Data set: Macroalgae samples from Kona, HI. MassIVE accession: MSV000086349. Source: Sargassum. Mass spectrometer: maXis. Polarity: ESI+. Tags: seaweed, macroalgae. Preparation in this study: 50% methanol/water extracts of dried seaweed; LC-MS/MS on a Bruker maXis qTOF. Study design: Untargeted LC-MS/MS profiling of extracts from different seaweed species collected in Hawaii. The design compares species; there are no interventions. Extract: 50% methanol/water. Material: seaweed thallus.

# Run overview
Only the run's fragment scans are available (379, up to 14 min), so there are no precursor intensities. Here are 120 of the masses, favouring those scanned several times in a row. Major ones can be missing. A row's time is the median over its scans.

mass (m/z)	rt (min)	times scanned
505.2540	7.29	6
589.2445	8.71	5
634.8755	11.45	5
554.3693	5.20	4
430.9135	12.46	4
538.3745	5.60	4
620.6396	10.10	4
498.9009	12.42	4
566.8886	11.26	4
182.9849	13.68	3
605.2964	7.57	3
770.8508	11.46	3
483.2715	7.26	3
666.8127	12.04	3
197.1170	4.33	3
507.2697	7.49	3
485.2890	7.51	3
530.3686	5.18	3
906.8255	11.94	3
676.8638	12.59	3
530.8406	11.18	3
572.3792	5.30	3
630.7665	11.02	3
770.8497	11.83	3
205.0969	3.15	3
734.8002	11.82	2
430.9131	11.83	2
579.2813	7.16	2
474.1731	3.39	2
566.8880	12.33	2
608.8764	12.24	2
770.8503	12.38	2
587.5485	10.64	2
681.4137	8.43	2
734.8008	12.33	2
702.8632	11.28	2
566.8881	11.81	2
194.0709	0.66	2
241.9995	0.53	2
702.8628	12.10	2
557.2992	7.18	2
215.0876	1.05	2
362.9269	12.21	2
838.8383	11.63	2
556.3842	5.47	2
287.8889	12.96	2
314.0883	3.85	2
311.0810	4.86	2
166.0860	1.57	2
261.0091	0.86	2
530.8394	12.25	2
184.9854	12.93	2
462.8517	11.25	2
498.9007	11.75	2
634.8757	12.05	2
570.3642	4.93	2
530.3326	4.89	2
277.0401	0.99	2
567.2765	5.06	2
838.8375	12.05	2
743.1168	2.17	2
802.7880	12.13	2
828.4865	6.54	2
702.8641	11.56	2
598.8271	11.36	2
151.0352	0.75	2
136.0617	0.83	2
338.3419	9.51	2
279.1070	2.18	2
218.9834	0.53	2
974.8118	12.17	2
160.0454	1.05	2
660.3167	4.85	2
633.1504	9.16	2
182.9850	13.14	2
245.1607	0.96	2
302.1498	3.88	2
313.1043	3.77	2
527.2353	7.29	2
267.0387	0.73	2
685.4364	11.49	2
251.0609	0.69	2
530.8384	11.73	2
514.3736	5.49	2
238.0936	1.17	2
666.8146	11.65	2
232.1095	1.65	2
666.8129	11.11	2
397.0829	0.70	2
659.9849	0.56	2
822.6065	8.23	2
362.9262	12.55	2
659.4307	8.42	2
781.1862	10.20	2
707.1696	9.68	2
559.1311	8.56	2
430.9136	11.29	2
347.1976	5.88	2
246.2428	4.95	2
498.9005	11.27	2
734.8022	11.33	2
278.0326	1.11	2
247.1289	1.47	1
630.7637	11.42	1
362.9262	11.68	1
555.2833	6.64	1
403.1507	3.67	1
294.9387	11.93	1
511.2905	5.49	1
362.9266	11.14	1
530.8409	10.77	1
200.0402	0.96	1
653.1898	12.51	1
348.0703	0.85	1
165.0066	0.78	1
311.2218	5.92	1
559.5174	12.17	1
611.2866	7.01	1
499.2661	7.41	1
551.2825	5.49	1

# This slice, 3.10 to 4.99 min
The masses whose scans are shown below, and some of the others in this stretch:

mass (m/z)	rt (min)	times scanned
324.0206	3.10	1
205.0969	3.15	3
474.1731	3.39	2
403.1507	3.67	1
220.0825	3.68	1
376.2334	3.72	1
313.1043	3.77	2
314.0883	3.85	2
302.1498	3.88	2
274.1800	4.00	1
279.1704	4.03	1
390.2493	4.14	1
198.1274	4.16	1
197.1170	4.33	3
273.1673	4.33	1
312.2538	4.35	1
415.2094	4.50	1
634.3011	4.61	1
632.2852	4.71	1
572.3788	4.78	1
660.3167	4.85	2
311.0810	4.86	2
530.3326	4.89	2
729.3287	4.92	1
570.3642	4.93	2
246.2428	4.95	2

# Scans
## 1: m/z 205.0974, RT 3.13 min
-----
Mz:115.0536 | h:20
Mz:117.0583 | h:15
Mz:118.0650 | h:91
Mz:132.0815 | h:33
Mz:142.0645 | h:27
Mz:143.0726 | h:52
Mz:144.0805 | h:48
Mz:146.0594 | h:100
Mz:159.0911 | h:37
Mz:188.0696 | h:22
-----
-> [M+H]+, C11H12N2O2, NC(Cc1c[nH]c2ccccc12)C(=O)O, Tryptophan [level 2]

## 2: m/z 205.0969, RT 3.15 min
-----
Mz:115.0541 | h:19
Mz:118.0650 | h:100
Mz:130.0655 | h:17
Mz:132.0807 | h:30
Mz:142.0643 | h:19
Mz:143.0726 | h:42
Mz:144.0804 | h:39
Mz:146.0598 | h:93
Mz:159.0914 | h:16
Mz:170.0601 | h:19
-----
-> [M+H]+, C11H12N2O2, c1cccc2[nH]cc(CC(N)C(=O)O)c12, Tryptophan [level 2]

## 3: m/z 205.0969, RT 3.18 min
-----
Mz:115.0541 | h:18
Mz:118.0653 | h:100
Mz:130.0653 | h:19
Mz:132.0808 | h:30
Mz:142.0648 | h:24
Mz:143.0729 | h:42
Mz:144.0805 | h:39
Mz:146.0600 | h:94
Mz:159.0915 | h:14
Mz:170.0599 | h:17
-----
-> C11H12N2O2, seen as [M+H]+. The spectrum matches Tryptophan, NC(Cc1c[nH]c2ccccc12)C(=O)O (MSI level 2).

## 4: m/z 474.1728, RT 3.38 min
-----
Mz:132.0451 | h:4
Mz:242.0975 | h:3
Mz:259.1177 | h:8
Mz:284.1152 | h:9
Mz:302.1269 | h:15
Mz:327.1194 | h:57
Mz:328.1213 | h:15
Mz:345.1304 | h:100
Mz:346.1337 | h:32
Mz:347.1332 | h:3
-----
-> Losses from the precursor: C5H7NO3 to 345.1304. [M+H]+ of C20H23N7O7, probably Folinic acid, Nc1nc(=O)c2c([nH]1)NCC(CNc1ccc(C(=O)NC(CCC(=O)O)C(=O)O)cc1)N2C=O.
Ranked candidates for C20H23N7O7 [M+H]+: Folinic acid, Nc1nc(=O)c2c([nH]1)NCC(CNc1ccc(C(=O)NC(CCC(=O)O)C(=O)O)cc1)N2C=O (75%) | CN1C(=O)c2nc(N)nc(=O)n2CC1CNc1ccc(C(=O)NC(CCC(=O)O)C(=O)O)cc1 (5%) | 10-Formyltetrahydrofolate, Nc1nc2c(c(=O)[nH]1)NC(CN(C=O)c1ccc(C(=O)NC(CCC(=O)O)C(=O)O)cc1)CN2 (3%) | none of these (17%)

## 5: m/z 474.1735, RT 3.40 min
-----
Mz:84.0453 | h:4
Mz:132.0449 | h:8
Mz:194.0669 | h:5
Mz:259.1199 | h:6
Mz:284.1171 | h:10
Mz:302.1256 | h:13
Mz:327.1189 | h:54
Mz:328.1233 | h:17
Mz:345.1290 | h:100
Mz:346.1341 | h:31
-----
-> [M+H]+ of C20H23N7O7, probably Folinic acid, Nc1nc(=O)c2c([nH]1)NCC(CNc1ccc(C(=O)NC(CCC(=O)O)C(=O)O)cc1)N2C=O.
Ranked candidates for C20H23N7O7 [M+H]+: Folinic acid, Nc1nc(=O)c2c([nH]1)NCC(CNc1ccc(C(=O)NC(CCC(=O)O)C(=O)O)cc1)N2C=O (75%) | CN1C(=O)c2nc(N)nc(=O)n2CC1CNc1ccc(C(=O)NC(CCC(=O)O)C(=O)O)cc1 (5%) | 10-Formyltetrahydrofolate, Nc1nc2c(c(=O)[nH]1)NC(CN(C=O)c1ccc(C(=O)NC(CCC(=O)O)C(=O)O)cc1)CN2 (3%) | none of these (17%)

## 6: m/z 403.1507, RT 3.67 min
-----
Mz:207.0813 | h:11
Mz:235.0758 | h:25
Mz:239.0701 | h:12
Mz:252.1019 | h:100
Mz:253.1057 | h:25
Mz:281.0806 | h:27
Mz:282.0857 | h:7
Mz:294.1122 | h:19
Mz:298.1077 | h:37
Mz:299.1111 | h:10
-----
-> Best ion formula, uncertain: C20H23N2O7+.
Ranked candidates for C20H22N2O7 [M+H]+: CC(=O)NC(Cc1ccc(O)c(-c2cc(CC(N)C(=O)O)ccc2O)c1)C(=O)O (in silico) (12%) | none of these (88%)

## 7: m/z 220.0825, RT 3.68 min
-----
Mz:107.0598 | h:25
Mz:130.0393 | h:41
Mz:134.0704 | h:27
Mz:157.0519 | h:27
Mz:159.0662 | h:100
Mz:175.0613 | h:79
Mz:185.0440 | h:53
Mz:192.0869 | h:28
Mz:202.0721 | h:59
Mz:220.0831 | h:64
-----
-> C9H9N5O2, [M+H]+: CCC(=O)c1cnc2[nH]c(N)nc(=O)c2n1 or an isomer (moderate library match).

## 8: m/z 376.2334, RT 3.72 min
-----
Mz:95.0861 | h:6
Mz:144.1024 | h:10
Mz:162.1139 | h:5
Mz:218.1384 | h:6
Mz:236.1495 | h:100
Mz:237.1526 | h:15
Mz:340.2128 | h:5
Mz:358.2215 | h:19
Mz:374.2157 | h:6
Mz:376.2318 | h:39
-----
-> Losses from the precursor: H2O to 358.2215. A weak lead: LDGTS 8:1;O, C18H33NO7, [M+H]+.

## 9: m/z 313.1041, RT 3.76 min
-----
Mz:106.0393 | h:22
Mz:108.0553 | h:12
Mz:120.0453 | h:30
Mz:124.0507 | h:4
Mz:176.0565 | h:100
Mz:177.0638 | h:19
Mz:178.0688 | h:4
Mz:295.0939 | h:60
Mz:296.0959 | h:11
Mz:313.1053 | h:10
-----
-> [M+H]+ of Pteroic acid (C14H12N6O3); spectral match. Nc1nc(=O)c2nc(CNc3ccc(C(=O)O)cc3)cnc2[nH]1

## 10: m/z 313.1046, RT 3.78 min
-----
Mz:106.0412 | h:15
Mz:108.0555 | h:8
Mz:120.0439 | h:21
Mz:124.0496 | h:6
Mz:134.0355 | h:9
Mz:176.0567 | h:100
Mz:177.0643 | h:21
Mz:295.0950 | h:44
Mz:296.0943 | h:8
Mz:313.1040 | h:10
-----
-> C14H12N6O3, seen as [M+H]+; assigned to Pteroic acid, Nc1nc(O)c2nc(CNc3ccc(C(=O)O)cc3)cnc2n1.
Ranked candidates for C14H12N6O3 [M+H]+: Pteroic acid, Nc1nc(O)c2nc(CNc3ccc(C(=O)O)cc3)cnc2n1 (94%) | none of these (6%)

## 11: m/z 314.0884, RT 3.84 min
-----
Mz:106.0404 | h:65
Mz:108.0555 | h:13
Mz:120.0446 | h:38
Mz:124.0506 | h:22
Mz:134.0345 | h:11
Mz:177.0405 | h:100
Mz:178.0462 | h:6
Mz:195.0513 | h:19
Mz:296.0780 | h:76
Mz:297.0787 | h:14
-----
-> Losses from the precursor: H2O to 296.0780. [M+H]+ of C14H11N5O4, probably 4-[(2,4-dioxo-1H-pteridin-6-yl)methylamino]benzoic acid, O=C(O)c1ccc(NCc2cnc3[nH]c(=O)[nH]c(=O)c3n2)cc1. Class: Pteridines and derivatives.
Ranked candidates for C14H11N5O4 [M+H]+: 4-[(2,4-dioxo-1H-pteridin-6-yl)methylamino]benzoic acid, O=C(O)c1ccc(NCc2cnc3[nH]c(=O)[nH]c(=O)c3n2)cc1 (75%) | none of these (25%)

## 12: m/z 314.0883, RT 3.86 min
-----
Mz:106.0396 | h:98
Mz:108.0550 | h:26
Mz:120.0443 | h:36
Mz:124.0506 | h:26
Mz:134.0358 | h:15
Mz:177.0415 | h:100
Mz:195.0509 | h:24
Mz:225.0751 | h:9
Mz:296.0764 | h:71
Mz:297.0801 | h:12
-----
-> [M+H]+ of C14H11N5O4, probably 4-[(2,4-dioxo-1H-pteridin-6-yl)methylamino]benzoic acid, O=C(O)c1ccc(NCc2cnc3[nH]c(=O)[nH]c(=O)c3n2)cc1.
Ranked candidates for C14H11N5O4 [M+H]+: 4-[(2,4-dioxo-1H-pteridin-6-yl)methylamino]benzoic acid, O=C(O)c1ccc(NCc2cnc3[nH]c(=O)[nH]c(=O)c3n2)cc1 (75%) | none of these (25%)

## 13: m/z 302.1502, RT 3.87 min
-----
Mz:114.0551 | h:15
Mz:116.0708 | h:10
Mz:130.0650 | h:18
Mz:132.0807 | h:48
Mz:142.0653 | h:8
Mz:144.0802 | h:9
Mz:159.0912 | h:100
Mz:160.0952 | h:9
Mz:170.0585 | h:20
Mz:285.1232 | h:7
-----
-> [M+H]+ of C16H19N3O3; probably trp-pro, NC(Cc1c[nH]c2ccccc12)C(=O)N1CCCC1C(=O)O or a near isomer. Class: Carboxylic acids and derivatives.

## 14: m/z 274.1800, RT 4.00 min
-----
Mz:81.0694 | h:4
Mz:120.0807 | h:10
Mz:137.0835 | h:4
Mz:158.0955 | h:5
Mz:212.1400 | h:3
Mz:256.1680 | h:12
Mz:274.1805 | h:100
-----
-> Composition C17H24NO2+; not identified further.

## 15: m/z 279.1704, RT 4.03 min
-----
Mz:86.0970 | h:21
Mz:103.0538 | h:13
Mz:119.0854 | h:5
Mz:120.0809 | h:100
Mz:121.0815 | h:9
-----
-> [M+H]+ of C15H22N2O3; a weak lead is H-Phe-Leu-OH, CC(C)CC(NC(=O)C(N)Cc1ccccc1)C(=O)O or something close to it. Class: Carboxylic acids and derivatives.

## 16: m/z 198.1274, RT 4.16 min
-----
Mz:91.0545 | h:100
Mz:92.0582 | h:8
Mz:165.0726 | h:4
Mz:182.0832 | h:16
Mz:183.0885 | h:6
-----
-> Composition C14H16N+; not identified further.

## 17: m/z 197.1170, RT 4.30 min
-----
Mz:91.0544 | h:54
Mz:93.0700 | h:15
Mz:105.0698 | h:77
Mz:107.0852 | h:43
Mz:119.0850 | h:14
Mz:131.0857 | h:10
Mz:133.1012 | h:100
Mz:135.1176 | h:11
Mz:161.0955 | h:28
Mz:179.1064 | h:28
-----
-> Level 2: Loliolide | C11H16O3 | [M+H]+ | CC1(C)CC(O)CC2(C)OC(=O)C=C12

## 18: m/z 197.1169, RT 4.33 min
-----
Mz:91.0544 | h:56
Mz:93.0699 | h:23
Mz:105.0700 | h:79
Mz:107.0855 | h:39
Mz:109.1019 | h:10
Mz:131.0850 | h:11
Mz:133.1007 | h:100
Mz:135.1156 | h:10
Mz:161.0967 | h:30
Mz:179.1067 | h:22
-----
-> Level 2: Loliolide | C11H16O3 | [M+H]+ | CC1(C)CC(O)CC2(C)OC(=O)C=C12

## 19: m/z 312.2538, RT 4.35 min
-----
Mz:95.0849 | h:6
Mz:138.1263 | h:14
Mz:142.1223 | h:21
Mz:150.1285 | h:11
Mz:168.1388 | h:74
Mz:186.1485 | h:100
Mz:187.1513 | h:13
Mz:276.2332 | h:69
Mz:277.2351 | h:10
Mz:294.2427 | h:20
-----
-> Likely formula C18H33NO3 ([M+H]+, ion C18H34NO3+).

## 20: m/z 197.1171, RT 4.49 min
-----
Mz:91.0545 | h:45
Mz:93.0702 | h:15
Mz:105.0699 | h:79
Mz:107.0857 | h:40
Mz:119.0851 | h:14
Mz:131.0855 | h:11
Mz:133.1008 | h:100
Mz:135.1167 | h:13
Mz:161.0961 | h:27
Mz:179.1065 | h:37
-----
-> Neutral formula C11H16O3 ([M+H]+); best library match Loliolide, SMILES CC1(C)CC(O)CC2(C)OC(=O)C=C12.

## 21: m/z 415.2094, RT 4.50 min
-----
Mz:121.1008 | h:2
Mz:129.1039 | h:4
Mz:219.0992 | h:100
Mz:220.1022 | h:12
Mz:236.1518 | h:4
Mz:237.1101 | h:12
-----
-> Composition C22H32NaO6+; not identified further.

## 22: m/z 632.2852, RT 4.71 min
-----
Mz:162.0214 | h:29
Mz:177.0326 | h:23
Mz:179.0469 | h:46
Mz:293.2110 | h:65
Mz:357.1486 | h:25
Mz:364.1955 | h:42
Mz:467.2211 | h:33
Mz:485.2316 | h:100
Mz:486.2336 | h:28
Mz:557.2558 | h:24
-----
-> Formula: undetermined. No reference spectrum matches.

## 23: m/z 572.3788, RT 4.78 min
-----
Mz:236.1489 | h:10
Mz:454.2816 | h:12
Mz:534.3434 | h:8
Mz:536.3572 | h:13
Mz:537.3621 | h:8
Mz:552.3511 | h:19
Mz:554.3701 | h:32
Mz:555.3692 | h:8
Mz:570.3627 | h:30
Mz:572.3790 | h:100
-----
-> Losses from the precursor: 2 H2O to 536.3572. Formula: undetermined. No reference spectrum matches.

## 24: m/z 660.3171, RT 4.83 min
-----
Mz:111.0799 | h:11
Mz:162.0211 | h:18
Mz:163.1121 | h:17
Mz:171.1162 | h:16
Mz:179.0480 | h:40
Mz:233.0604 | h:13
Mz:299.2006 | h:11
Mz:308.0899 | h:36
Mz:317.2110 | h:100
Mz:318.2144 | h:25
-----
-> Likely formula C30H49N3O11S ([M+H]+, ion C30H50N3O11S+). Class: Carboxylic acids and derivatives.

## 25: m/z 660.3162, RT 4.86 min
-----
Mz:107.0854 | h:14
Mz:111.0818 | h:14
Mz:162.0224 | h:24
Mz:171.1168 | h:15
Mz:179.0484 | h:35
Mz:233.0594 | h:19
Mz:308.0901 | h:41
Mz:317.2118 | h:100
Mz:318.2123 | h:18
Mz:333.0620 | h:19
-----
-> Likely formula C30H49N3O11S ([M+H]+, ion C30H50N3O11S+).

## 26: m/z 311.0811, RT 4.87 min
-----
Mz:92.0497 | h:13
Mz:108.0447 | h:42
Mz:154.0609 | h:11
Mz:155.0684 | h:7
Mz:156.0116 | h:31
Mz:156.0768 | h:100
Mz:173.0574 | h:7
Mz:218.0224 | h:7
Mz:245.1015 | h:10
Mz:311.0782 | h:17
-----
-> [M+H]+ of C12H14N4O4S, probably Sulfadimethoxine, COc1cc(NS(=O)(=O)c2ccc(N)cc2)nc(OC)n1. Class: Benzene and substituted derivatives.
Ranked candidates for C12H14N4O4S [M+H]+: Sulfadimethoxine, COc1cc(NS(=O)(=O)c2ccc(N)cc2)nc(OC)n1 (79%) | sulphamoprine, COc1cc(OC)nc(NS(=O)(=O)c2ccc(N)cc2)n1 (9%) | Sulfadoxine, COc1ncnc(NS(=O)(=O)c2ccc(N)cc2)c1OC (5%) | none of these (7%)

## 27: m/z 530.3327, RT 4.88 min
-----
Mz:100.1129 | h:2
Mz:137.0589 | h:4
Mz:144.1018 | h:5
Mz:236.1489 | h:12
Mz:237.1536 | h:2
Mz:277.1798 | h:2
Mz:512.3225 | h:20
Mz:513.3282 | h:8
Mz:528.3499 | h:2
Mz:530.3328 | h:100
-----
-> Formula C27H47NO9 ([M+H]+), rings plus double bonds: 5. No structure assigned.

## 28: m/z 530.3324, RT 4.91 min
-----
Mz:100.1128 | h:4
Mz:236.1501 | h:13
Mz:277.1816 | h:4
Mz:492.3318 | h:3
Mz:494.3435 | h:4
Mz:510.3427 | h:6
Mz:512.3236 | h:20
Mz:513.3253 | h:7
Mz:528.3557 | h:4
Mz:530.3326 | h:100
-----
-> Formula: undetermined. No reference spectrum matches.

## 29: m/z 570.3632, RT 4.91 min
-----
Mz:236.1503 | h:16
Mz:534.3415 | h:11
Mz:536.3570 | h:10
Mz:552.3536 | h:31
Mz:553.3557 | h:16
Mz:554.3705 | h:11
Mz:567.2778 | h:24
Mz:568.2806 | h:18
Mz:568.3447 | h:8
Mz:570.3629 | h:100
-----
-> Losses from the precursor: H2O to 552.3536, 2 H2O to 534.3415. Formula: undetermined. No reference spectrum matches.

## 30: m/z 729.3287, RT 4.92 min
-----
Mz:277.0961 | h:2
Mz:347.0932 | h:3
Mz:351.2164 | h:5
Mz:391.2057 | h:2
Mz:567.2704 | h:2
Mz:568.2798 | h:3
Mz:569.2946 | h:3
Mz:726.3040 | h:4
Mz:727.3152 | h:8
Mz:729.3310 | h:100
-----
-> Formula candidates: C30H53N2O18+, score 0.21. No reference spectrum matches.

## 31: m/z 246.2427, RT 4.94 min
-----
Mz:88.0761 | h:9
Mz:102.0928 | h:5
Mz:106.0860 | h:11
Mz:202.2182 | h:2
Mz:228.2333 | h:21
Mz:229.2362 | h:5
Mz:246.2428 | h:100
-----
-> Composition C14H32NO2+; not identified further. This scan alone may not settle the call.

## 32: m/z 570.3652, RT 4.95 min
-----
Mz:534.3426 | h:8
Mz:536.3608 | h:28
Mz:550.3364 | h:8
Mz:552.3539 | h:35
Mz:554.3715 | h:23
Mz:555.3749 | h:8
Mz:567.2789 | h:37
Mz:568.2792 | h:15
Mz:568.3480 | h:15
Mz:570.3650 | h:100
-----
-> Losses from the precursor: H2O to 552.3539, 2 H2O to 534.3426. Formula: undetermined. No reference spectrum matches.

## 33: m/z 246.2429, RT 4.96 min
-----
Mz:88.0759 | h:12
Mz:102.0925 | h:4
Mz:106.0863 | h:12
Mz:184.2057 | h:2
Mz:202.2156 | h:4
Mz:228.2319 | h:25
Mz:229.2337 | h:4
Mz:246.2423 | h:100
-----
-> Composition C14H32NO2+; not identified further. Class: Fatty Acyls.

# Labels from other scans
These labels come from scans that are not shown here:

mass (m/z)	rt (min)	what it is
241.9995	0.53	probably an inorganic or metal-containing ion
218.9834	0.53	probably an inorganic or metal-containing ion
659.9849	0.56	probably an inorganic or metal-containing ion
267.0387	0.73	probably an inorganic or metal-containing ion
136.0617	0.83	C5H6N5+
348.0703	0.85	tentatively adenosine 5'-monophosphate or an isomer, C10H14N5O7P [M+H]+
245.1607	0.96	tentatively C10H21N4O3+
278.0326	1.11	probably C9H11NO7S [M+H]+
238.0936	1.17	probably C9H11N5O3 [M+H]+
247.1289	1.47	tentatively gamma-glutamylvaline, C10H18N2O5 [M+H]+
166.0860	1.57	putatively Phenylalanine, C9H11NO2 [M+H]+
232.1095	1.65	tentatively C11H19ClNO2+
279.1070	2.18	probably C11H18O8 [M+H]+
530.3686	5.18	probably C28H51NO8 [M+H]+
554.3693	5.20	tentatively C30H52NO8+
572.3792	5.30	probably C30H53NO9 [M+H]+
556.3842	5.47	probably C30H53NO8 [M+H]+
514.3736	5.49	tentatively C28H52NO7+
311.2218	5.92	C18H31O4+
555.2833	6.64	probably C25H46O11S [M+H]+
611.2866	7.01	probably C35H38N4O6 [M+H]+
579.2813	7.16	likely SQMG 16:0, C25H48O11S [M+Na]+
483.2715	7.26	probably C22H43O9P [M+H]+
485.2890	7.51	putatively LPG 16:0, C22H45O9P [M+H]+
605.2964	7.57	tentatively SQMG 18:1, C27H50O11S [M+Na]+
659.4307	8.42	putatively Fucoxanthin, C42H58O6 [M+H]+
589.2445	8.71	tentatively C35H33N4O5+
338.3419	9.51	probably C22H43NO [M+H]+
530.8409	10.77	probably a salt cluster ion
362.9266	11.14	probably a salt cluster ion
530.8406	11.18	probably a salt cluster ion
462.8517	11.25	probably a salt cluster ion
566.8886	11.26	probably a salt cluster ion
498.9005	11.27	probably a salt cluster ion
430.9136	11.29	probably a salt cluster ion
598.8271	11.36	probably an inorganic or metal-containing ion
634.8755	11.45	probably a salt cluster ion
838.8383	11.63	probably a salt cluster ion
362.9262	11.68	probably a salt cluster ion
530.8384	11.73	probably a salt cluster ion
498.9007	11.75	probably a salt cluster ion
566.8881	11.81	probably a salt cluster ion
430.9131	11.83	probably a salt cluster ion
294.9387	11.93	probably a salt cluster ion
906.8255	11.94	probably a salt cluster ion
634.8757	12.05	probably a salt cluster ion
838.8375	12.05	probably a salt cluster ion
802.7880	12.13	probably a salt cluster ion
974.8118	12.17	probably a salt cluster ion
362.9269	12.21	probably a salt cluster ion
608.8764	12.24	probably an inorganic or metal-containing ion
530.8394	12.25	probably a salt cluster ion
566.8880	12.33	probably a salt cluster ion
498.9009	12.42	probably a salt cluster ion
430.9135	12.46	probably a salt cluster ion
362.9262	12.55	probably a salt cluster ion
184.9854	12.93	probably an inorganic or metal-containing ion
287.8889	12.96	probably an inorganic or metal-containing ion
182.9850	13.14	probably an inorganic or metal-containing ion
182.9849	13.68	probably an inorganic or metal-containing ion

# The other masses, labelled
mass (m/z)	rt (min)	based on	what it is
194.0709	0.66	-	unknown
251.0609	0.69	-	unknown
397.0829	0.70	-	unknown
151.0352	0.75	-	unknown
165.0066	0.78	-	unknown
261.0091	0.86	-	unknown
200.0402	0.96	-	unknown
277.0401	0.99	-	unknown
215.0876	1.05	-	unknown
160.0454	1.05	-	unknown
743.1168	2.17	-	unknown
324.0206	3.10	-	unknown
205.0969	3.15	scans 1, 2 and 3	putatively Tryptophan, C11H12N2O2 [M+H]+
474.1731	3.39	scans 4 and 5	likely Folinic acid, C20H23N7O7 [M+H]+
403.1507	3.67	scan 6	tentatively C20H23N2O7+
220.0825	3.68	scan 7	tentatively CCC(=O)c1cnc2[nH]c(N)nc(=O)c2n1 or an isomer, C9H9N5O2 [M+H]+
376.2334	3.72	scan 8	tentatively LDGTS 8:1;O, C18H33NO7 [M+H]+
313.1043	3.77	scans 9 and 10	putatively Pteroic acid, C14H12N6O3 [M+H]+
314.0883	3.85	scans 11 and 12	likely 4-[(2,4-dioxo-1H-pteridin-6-yl)methylamino]benzoic acid, C14H11N5O4 [M+H]+
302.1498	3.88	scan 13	likely trp-pro or an isomer, C16H19N3O3 [M+H]+
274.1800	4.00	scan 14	C17H24NO2+
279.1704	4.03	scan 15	tentatively H-Phe-Leu-OH or an isomer, C15H22N2O3 [M+H]+
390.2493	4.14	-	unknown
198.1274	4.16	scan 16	C14H16N+
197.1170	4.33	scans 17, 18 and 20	putatively Loliolide, C11H16O3 [M+H]+
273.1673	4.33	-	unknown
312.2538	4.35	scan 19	probably C18H33NO3 [M+H]+
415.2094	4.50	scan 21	C22H32NaO6+
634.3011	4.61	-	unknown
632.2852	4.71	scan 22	unknown
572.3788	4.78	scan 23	unknown
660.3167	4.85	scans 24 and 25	probably C30H49N3O11S [M+H]+
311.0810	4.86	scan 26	likely Sulfadimethoxine, C12H14N4O4S [M+H]+, often an added standard
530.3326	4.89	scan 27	probably C27H47NO9 [M+H]+
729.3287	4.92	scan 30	unknown
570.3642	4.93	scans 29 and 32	unknown
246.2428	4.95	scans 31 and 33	probably C14H32NO2+
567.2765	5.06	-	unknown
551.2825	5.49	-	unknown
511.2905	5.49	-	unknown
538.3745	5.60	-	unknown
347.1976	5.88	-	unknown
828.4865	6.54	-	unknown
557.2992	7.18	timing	probably [M+H]+ of the molecule that gives 579.2813 (likely SQMG 16:0)
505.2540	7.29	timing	probably [M+Na]+ of the molecule that gives 483.2715 (C22H43O9P)
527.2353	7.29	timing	probably [M+2Na-H]+ of the molecule that gives 483.2715 (C22H43O9P)
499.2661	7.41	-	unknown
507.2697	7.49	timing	probably [M+Na]+ of the molecule that gives 485.2890 (putatively LPG 16:0)
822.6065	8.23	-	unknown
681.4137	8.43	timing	probably [M+Na]+ of the molecule that gives 659.4307 (putatively Fucoxanthin)
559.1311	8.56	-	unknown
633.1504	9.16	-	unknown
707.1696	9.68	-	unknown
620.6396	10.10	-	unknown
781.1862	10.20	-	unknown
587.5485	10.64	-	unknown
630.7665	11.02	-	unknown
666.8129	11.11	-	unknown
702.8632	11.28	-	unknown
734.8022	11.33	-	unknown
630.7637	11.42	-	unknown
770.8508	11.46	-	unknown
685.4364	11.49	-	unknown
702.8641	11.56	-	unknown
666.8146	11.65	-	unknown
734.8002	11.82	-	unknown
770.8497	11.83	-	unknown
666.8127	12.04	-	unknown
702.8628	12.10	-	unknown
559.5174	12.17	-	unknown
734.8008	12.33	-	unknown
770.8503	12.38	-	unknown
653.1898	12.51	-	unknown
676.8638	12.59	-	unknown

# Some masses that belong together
- At 7.16 min, 2 masses probably come from one molecule, likely SQMG 16:0 (C25H48O11S): 579.2813 [M+Na]+ and 557.2992 [M+H]+.
- At 7.26 min, 3 masses probably come from one molecule, C22H43O9P: 483.2715 [M+H]+, 505.2540 [M+Na]+ and 527.2353 [M+2Na-H]+.
- At 7.51 min, 2 masses probably come from one molecule, putatively LPG 16:0 (C22H45O9P): 485.2890 [M+H]+ and 507.2697 [M+Na]+.
- At 8.42 min, 2 masses probably come from one molecule, putatively Fucoxanthin (C42H58O6): 659.4307 [M+H]+ and 681.4137 [M+Na]+.